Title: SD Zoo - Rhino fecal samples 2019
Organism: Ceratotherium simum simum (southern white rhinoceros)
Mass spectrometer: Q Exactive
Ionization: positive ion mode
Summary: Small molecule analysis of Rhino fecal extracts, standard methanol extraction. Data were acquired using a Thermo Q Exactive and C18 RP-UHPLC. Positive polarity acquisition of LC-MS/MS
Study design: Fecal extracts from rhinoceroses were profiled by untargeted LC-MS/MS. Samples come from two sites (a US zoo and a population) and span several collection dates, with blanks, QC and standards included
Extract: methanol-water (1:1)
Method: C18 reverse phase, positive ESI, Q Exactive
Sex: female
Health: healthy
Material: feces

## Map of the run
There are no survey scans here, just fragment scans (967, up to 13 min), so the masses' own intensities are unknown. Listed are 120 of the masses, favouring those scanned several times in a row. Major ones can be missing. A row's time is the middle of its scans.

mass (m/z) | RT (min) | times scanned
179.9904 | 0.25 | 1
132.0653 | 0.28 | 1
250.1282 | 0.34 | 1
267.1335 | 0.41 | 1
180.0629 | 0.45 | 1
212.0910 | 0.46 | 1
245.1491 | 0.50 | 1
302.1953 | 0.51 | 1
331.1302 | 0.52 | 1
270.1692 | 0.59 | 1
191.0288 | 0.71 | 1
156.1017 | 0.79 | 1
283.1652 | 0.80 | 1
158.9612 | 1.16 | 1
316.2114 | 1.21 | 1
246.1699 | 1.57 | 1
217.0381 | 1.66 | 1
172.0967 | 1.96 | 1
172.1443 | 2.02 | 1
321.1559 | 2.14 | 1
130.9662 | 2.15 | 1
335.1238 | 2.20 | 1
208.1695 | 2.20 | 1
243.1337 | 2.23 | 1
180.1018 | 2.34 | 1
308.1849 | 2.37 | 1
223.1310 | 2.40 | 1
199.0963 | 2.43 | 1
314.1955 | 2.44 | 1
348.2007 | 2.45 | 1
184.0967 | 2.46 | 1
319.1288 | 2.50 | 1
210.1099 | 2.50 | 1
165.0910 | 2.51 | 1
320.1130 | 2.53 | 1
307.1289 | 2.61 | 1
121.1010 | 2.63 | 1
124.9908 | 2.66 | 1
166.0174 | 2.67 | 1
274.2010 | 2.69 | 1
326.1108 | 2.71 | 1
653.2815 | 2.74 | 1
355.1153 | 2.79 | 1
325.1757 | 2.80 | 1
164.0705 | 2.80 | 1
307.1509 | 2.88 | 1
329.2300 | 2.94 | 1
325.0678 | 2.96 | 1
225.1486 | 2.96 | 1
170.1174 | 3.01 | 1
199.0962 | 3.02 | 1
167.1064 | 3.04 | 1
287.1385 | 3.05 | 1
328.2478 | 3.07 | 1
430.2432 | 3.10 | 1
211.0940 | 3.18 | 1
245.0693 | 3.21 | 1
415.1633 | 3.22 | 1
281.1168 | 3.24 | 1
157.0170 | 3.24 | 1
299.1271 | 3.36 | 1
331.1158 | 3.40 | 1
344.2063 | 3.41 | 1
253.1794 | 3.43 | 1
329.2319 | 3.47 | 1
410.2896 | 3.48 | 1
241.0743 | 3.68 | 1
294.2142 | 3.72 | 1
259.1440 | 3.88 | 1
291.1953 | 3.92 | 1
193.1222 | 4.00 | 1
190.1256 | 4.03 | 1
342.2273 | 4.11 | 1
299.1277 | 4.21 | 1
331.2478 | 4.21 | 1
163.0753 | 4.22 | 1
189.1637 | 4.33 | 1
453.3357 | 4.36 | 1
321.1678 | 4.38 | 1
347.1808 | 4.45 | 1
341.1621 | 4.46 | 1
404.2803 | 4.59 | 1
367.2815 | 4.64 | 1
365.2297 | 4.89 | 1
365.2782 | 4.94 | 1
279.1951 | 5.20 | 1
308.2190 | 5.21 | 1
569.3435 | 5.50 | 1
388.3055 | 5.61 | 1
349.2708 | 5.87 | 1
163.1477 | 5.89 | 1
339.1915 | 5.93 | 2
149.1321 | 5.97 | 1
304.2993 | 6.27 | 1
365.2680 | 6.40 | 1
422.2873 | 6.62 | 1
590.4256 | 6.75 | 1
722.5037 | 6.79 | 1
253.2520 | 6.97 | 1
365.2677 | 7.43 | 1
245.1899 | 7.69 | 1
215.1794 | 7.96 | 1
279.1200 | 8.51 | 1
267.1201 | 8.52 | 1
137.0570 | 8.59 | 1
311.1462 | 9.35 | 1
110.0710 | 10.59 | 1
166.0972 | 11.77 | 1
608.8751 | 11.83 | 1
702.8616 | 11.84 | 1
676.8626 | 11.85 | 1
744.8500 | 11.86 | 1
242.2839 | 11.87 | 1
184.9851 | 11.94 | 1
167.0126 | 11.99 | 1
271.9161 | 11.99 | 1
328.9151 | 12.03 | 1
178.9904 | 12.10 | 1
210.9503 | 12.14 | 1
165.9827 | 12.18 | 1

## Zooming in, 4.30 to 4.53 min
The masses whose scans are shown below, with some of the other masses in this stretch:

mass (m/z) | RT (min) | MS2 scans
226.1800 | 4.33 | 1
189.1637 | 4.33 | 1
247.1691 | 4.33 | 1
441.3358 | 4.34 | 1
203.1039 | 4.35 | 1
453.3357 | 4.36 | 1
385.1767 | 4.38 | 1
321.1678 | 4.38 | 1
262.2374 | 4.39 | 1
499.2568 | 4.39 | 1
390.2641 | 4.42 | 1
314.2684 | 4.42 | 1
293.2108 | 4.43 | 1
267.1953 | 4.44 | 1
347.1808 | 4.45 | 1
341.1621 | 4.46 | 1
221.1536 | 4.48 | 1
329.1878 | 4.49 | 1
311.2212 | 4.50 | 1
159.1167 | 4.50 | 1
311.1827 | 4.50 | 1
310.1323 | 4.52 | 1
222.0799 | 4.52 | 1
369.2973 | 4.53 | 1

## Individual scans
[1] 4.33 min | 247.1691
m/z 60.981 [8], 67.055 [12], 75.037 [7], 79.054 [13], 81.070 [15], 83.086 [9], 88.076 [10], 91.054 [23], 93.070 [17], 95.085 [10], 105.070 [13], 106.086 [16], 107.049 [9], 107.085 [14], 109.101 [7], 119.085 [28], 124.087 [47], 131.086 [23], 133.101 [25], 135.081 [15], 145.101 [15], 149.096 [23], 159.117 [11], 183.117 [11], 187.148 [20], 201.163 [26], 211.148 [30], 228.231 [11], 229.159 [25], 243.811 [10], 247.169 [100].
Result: Composition C16H23O2+; not identified further.
Fragment ions:
  67.055 C5H7+
  79.054 C6H7+
  81.070 C6H9+
  83.086 C6H11+
  91.054 C7H7+
  93.070 C7H9+
  95.085 C7H11+
  105.070 C8H9+
  107.049 C7H7O+
  107.085 C8H11+
  109.101 C8H13+
  119.085 C9H11+
  131.086 C10H11+
  133.101 C10H13+
  135.081 C9H11O+
  145.101 C11H13+
  149.096 C10H13O+ (loss of C6H10O)
  159.117 C12H15+ (loss of C4H8O2)
  183.117 C14H15+
  187.148 C14H19+ (loss of C2H4O2)
  201.163 C15H21+ (loss of CH2O2)
  211.148 C16H19+ (loss of 2 H2O)
  229.159 C16H21O+ (loss of H2O)
  247.169 C16H23O2+ precursor

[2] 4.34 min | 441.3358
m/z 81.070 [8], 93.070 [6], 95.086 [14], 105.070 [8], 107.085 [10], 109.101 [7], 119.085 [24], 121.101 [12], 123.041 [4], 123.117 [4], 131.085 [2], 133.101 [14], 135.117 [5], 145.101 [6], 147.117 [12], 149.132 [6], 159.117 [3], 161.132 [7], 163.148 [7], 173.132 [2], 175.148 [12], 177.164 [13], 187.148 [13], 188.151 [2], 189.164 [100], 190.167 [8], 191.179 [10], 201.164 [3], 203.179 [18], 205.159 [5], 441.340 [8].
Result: Composition C29H45O3+; not identified further.
Fragment ions:
  81.070 C6H9+
  93.070 C7H9+
  95.086 C7H11+
  105.070 C8H9+
  107.085 C8H11+
  109.101 C8H13+
  119.085 C9H11+
  121.101 C9H13+
  133.101 C10H13+
  135.117 C10H15+
  145.101 C11H13+
  147.117 C11H15+
  149.132 C11H17+
  161.132 C12H17+
  163.148 C12H19+
  175.148 C13H19+
  177.164 C13H21+
  187.148 C14H19+
  189.164 C14H21+
  191.179 C14H23+
  203.179 C15H23+
  205.159 C14H21O+
  441.340 C29H45O3+ precursor

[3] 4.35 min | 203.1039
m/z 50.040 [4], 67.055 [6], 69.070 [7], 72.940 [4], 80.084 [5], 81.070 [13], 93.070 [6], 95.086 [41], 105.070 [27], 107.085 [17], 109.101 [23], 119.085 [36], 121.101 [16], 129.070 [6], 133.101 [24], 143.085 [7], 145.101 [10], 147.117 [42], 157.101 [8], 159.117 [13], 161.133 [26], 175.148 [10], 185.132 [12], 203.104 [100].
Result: Composition C11H16NaO2+; not identified further.
Fragment ions:
  67.055 C5H7+
  69.070 C5H9+
  81.070 C6H9+
  93.070 C7H9+
  95.086 C7H11+
  105.070 C8H9+ (loss of C3H7NaO2)
  107.085 C8H11+ (loss of C3H5NaO2)
  109.101 C8H13+ (loss of C3H3NaO2)
  119.085 C9H11+ (loss of C2H5NaO2)
  121.101 C9H13+ (loss of C2H3NaO2)
  129.070 C10H9+
  133.101 C10H13+ (loss of CH3NaO2)
  143.085 C11H11+
  145.101 C11H13+
  203.104 C11H16NaO2+ precursor

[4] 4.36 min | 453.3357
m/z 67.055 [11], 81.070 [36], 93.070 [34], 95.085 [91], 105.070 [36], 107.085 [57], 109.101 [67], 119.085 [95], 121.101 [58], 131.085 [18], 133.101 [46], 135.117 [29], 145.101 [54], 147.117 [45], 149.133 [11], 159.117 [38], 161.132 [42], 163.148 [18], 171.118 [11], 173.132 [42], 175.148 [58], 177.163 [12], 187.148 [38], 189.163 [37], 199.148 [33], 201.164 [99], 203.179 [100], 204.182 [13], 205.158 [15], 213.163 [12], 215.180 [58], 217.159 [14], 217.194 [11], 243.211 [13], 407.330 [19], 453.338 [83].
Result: Composition C30H45O3+; not identified further. Class: Prenol lipids.
Fragment ions:
  67.055 C5H7+
  81.070 C6H9+
  93.070 C7H9+
  95.085 C7H11+
  105.070 C8H9+
  107.085 C8H11+
  109.101 C8H13+
  119.085 C9H11+
  121.101 C9H13+
  131.085 C10H11+
  133.101 C10H13+
  135.117 C10H15+
  145.101 C11H13+
  147.117 C11H15+
  149.133 C11H17+
  159.117 C12H15+
  161.132 C12H17+
  163.148 C12H19+
  173.132 C13H17+
  175.148 C13H19+
  177.163 C13H21+
  187.148 C14H19+
  189.163 C14H21+
  199.148 C15H19+
  201.164 C15H21+
  203.179 C15H23+
  205.158 C14H21O+
  213.163 C16H21+
  215.180 C16H23+
  217.159 C15H21O+
  217.194 C16H25+
  243.211 C18H27+
  407.330 C29H43O+ (loss of CH2O2)
  453.338 C30H45O3+ precursor

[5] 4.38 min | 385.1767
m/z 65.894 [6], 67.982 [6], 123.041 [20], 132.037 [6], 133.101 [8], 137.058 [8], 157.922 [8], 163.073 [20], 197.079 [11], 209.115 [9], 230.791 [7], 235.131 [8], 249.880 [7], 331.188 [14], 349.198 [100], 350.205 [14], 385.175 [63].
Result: Likely formula C18H31ClO5 ([M+Na]+, ion C18H31ClNaO5+).
Fragment ions:
  123.041 C5H8NaO2+
  133.101 C10H13+
  137.058 C6H10NaO2+
  163.073 C8H12NaO2+
  197.079 C8H14NaO4+
  209.115 C10H18NaO3+
  349.198 C18H30NaO5+ (loss of HCl)
  385.175 C18H31ClNaO5+ precursor

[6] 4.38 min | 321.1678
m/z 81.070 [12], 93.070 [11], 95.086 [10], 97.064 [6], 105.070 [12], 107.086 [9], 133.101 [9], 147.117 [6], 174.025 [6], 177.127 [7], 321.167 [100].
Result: Ion formula probably C16H26NaO5+. This scan alone may not settle the call.
Fragment ions:
  81.070 C6H9+
  93.070 C7H9+
  95.086 C7H11+
  105.070 C8H9+
  107.086 C8H11+
  133.101 C10H13+
  147.117 C11H15+
  177.127 C12H17O+
  321.167 C16H26NaO5+ precursor
Structure candidates for C16H26O5 [M+Na]+, most likely first:
  0.25 Artemether, COC1OC2OC3(C)CCC4C(C)CCC(C1C)C24OO3
  0.75 something else

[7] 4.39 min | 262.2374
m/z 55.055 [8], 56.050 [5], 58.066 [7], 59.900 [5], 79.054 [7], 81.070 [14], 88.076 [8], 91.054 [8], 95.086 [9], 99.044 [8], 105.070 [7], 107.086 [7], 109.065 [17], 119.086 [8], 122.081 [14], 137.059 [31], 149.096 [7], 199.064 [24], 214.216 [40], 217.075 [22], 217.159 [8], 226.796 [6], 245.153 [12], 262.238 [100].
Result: Ion formula probably C14H32NO3+.
Fragment ions:
  55.055 C4H7+
  56.050 C3H6N+
  58.066 C3H8N+
  79.054 C6H7+
  81.070 C6H9+
  88.076 C4H10NO+
  91.054 C7H7+
  95.086 C7H11+
  99.044 C5H7O2+
  105.070 C8H9+
  107.086 C8H11+
  109.065 C7H9O+
  119.086 C9H11+
  122.081 C4H12NO3+
  214.216 C13H28NO+ (loss of CH4O2)
  262.238 C14H32NO3+ precursor
Structure candidates for C14H32NO3 [M]+, most likely first:
  0.11 CCCCCCCCCC[N+](CO)(CO)CCO (in silico)
  0.06 CCCCCCCCCC[N+](O)(CCO)CCO (in silico)
  0.83 something else

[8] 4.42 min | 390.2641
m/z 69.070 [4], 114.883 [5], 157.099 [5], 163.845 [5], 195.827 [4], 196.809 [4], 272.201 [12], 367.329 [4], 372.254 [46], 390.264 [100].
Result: Ion formula probably C23H36NO4+.
Fragment ions:
  69.070 C5H9+
  272.201 C18H26NO+
  372.254 C23H34NO3+ (loss of H2O)
  390.264 C23H36NO4+ precursor
Structure candidates for C23H35NO4 [M+H]+, most likely first:
  0.09 CCC1CCC2(C)CN(CC)C3C4C(O)C2C13C1CC2CCC4(O)C1C(=O)O2
  0.04 CCC1(O)CCC2(CO1)C1CCC3=C4C(CC3)C(C(=O)OC)CC42CN(C)C1
  0.87 something else

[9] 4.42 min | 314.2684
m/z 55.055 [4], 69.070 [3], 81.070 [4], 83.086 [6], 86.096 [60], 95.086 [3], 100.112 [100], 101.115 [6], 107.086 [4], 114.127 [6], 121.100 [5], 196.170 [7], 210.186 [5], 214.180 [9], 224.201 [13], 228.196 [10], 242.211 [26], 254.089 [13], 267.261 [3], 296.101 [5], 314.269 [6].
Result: Composition C18H36NO3+; not identified further.
Fragment ions:
  55.055 C4H7+
  83.086 C6H11+
  86.096 C5H12N+
  100.112 C6H14N+
  114.127 C7H16N+
  121.100 C9H13+
  196.170 C12H22NO+
  210.186 C13H24NO+
  214.180 C12H24NO2+
  224.201 C14H26NO+ (loss of C4H10O2)
  228.196 C13H26NO2+ (loss of C5H10O)
  242.211 C14H28NO2+ (loss of C4H8O)
  314.269 C18H36NO3+ precursor

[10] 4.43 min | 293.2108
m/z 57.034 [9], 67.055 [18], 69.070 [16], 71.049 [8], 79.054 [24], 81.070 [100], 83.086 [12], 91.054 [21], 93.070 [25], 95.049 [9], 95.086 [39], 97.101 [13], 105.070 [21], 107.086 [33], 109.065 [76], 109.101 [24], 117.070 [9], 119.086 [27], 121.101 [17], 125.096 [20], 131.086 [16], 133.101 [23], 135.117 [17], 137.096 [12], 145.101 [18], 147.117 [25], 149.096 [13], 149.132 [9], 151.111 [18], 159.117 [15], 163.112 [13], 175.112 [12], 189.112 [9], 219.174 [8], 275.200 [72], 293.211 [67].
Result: Composition C18H29O3+; not identified further.
Fragment ions:
  57.034 C3H5O+
  67.055 C5H7+
  69.070 C5H9+
  71.049 C4H7O+
  79.054 C6H7+
  81.070 C6H9+
  83.086 C6H11+
  91.054 C7H7+
  93.070 C7H9+
  95.049 C6H7O+
  95.086 C7H11+
  97.101 C7H13+
  105.070 C8H9+
  107.086 C8H11+
  109.065 C7H9O+
  109.101 C8H13+
  117.070 C9H9+
  119.086 C9H11+
  121.101 C9H13+
  125.096 C8H13O+
  131.086 C10H11+
  133.101 C10H13+
  135.117 C10H15+
  137.096 C9H13O+
  145.101 C11H13+
  147.117 C11H15+
  149.096 C10H13O+
  149.132 C11H17+
  151.111 C10H15O+
  159.117 C12H15+
  163.112 C11H15O+
  175.112 C12H15O+
  219.174 C15H23O+ (loss of C3H6O2)
  275.200 C18H27O2+ (loss of H2O)
  293.211 C18H29O3+ precursor

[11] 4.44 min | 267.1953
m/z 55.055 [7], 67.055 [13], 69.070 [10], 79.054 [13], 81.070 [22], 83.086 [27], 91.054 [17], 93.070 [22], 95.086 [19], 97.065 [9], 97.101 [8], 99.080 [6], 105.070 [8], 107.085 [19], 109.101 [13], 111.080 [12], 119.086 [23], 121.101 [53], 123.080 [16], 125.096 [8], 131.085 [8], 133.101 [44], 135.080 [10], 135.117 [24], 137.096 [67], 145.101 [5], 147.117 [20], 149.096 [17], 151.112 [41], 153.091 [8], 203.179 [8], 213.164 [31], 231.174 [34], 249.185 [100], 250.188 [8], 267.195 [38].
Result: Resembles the [M+H-2H2O]+ spectrum of FA 18:2;O3 (m/z 293.2111); the precursor differs by -C2H2. Ion formula C16H27O3+. The formula is firmer than the structure.
Fragment ions:
  55.055 C4H7+
  67.055 C5H7+
  69.070 C5H9+
  79.054 C6H7+
  81.070 C6H9+
  83.086 C6H11+
  91.054 C7H7+
  93.070 C7H9+
  95.086 C7H11+
  97.065 C6H9O+
  97.101 C7H13+
  99.080 C6H11O+
  105.070 C8H9+
  107.085 C8H11+
  109.101 C8H13+
  111.080 C7H11O+
  119.086 C9H11+
  121.101 C9H13+
  123.080 C8H11O+
  125.096 C8H13O+
  131.085 C10H11+
  133.101 C10H13+
  135.080 C9H11O+
  135.117 C10H15+
  137.096 C9H13O+
  145.101 C11H13+
  147.117 C11H15+
  149.096 C10H13O+
  151.112 C10H15O+
  203.179 C15H23+ (loss of CH2O2 + H2O)
  213.164 C16H21+ (loss of 3 H2O)
  231.174 C16H23O+ (loss of 2 H2O)
  249.185 C16H25O2+ (loss of H2O)
  267.195 C16H27O3+ precursor

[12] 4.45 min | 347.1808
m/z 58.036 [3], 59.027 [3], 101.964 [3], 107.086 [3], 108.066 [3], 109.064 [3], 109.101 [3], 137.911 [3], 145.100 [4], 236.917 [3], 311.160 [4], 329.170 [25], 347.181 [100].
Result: Losses from the precursor: H2O to 329.170, 2 H2O to 311.160. Ranked ion formulas (unconfirmed): C15H27N2O7+ 0.89. Top candidate: [M+H]+ of C15H26N2O7. Under C15H27N2O7+: assigned product ions: 329.170 C15H25N2O6+, 311.160 C15H23N2O5+, 145.100 C11H13+, 109.101 C8H13+, 109.064 C7H9O+, 108.066 C3H10NO3+, 107.086 C8H11+. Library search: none.

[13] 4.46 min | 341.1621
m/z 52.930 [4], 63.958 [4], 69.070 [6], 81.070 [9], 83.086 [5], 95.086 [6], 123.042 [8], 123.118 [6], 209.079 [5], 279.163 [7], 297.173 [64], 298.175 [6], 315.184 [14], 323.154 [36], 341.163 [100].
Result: Losses from the precursor: CO2 to 297.173. By mass alone: 95.086 C7H11+, 83.086 C6H11+, 81.070 C6H9+, 69.070 C5H9+. Formula: undetermined. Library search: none.

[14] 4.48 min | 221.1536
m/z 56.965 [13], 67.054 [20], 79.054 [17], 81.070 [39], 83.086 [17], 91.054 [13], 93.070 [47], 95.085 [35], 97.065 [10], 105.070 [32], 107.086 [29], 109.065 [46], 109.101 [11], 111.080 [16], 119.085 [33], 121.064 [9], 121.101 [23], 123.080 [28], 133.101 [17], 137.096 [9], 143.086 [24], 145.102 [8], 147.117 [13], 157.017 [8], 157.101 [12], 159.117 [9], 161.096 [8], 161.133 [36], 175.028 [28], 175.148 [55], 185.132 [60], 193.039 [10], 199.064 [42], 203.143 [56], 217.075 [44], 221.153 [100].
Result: Composition C14H21O2+; not identified further.
Fragment ions:
  67.054 C5H7+
  79.054 C6H7+
  81.070 C6H9+
  83.086 C6H11+
  91.054 C7H7+
  93.070 C7H9+
  95.085 C7H11+
  97.065 C6H9O+
  105.070 C8H9+
  107.086 C8H11+
  109.065 C7H9O+
  109.101 C8H13+
  111.080 C7H11O+
  119.085 C9H11+
  121.064 C8H9O+
  121.101 C9H13+
  123.080 C8H11O+ (loss of C6H10O)
  133.101 C10H13+ (loss of C4H8O2)
  137.096 C9H13O+ (loss of C5H8O)
  143.086 C11H11+
  145.102 C11H13+ (loss of C3H8O2)
  147.117 C11H15+ (loss of C3H6O2)
  157.101 C12H13+
  159.117 C12H15+ (loss of C2H6O2)
  161.096 C11H13O+ (loss of C3H8O)
  161.133 C12H17+ (loss of C2H4O2)
  175.148 C13H19+ (loss of CH2O2)
  185.132 C14H17+ (loss of 2 H2O)
  203.143 C14H19O+ (loss of H2O)
  221.153 C14H21O2+ precursor

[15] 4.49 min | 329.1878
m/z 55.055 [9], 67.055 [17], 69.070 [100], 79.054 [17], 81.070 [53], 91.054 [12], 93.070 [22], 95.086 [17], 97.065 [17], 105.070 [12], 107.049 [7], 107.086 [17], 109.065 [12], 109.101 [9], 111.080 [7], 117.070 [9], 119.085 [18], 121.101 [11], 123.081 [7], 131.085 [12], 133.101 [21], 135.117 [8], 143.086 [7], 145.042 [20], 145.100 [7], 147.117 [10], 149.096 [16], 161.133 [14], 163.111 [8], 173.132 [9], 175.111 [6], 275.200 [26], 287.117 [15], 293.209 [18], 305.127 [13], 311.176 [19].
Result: By mass alone: 173.132 C13H17+, 163.111 C11H15O+, 161.133 C12H17+, 149.096 C10H13O+, 147.117 C11H15+, 143.086 C11H11+, 135.117 C10H15+, 133.101 C10H13+, 131.085 C10H11+, 123.081 C8H11O+, 121.101 C9H13+, 119.085 C9H11+, 117.070 C9H9+, 111.080 C7H11O+, 109.101 C8H13+, 109.065 C7H9O+, 107.086 C8H11+, 107.049 C7H7O+, 105.070 C8H9+, 97.065 C6H9O+, 95.086 C7H11+, 93.070 C7H9+, 91.054 C7H7+, 81.070 C6H9+, 79.054 C6H7+, 69.070 C5H9+, 67.055 C5H7+, 55.055 C4H7+. Ranked ion formulas (unconfirmed): C17H30O4P+ 0.15. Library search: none.

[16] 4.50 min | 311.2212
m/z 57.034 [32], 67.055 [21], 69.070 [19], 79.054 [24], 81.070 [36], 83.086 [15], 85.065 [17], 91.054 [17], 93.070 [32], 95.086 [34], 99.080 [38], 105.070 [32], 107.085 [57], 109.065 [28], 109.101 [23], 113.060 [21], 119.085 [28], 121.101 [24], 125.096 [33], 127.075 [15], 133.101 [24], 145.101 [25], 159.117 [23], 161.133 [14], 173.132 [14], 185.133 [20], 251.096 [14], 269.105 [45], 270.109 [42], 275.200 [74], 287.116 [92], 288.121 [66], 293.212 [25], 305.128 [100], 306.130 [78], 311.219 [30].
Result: Composition C18H31O4+; not identified further.
Fragment ions:
  57.034 C3H5O+
  67.055 C5H7+
  69.070 C5H9+
  79.054 C6H7+
  81.070 C6H9+
  83.086 C6H11+
  85.065 C5H9O+
  91.054 C7H7+
  93.070 C7H9+
  95.086 C7H11+
  99.080 C6H11O+
  105.070 C8H9+
  107.085 C8H11+
  109.065 C7H9O+
  109.101 C8H13+
  113.060 C6H9O2+
  119.085 C9H11+
  121.101 C9H13+
  125.096 C8H13O+
  127.075 C7H11O2+
  133.101 C10H13+
  145.101 C11H13+
  159.117 C12H15+
  161.133 C12H17+
  275.200 C18H27O2+ (loss of 2 H2O)
  293.212 C18H29O3+ (loss of H2O)
  311.219 C18H31O4+ precursor

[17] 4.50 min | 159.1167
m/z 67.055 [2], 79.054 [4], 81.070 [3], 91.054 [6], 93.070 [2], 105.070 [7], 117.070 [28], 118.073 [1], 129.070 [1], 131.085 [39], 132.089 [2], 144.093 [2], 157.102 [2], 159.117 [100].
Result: Composition C12H15+; not identified further.
Fragment ions:
  67.055 C5H7+ (loss of C7H8)
  79.054 C6H7+ (loss of C6H8)
  81.070 C6H9+ (loss of C6H6)
  91.054 C7H7+ (loss of C5H8)
  93.070 C7H9+ (loss of C5H6)
  105.070 C8H9+ (loss of C4H6)
  117.070 C9H9+ (loss of C3H6)
  131.085 C10H11+ (loss of C2H4)
  159.117 C12H15+ precursor

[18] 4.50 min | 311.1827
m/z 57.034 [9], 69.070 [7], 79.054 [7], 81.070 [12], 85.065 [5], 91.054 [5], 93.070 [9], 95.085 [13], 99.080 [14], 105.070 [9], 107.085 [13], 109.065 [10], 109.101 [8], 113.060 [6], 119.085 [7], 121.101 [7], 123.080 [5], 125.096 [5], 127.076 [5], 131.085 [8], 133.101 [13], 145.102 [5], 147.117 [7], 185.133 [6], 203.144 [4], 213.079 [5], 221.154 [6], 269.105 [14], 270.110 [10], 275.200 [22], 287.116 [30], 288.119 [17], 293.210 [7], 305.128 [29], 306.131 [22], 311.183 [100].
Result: By mass alone: 147.117 C11H15+, 145.102 C11H13+, 133.101 C10H13+, 131.085 C10H11+, 127.076 C7H11O2+, 125.096 C8H13O+, 121.101 C9H13+, 119.085 C9H11+, 113.060 C6H9O2+, 109.101 C8H13+, 109.065 C7H9O+, 107.085 C8H11+, 105.070 C8H9+, 99.080 C6H11O+, 95.085 C7H11+, 93.070 C7H9+, 91.054 C7H7+, 85.065 C5H9O+, 81.070 C6H9+, 79.054 C6H7+, 69.070 C5H9+, 57.034 C3H5O+. Commonly read as 91.054 (benzyl or tropylium), though other structures fit. Formula: undetermined. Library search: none.

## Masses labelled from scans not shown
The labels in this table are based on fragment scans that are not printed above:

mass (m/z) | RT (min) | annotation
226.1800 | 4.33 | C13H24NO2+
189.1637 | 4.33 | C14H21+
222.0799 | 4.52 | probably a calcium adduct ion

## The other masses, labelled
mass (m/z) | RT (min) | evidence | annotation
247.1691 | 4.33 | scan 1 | C16H23O2+
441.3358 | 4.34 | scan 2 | C29H45O3+
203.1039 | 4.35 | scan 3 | C11H16NaO2+
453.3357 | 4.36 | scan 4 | C30H45O3+
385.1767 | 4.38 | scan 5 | probably C18H31ClO5 [M+Na]+
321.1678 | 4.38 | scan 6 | tentatively C16H26NaO5+
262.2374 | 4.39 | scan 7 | tentatively C14H32NO3+
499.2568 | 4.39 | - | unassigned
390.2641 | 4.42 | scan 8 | tentatively C23H36NO4+
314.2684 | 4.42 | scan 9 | C18H36NO3+
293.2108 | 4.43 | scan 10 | C18H29O3+
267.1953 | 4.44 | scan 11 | C16H27O3+
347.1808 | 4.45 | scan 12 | unassigned
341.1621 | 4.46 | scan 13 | unassigned
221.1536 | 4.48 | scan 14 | C14H21O2+
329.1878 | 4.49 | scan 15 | unassigned
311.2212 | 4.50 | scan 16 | C18H31O4+
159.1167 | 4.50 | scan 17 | C12H15+
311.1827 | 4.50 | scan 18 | unassigned
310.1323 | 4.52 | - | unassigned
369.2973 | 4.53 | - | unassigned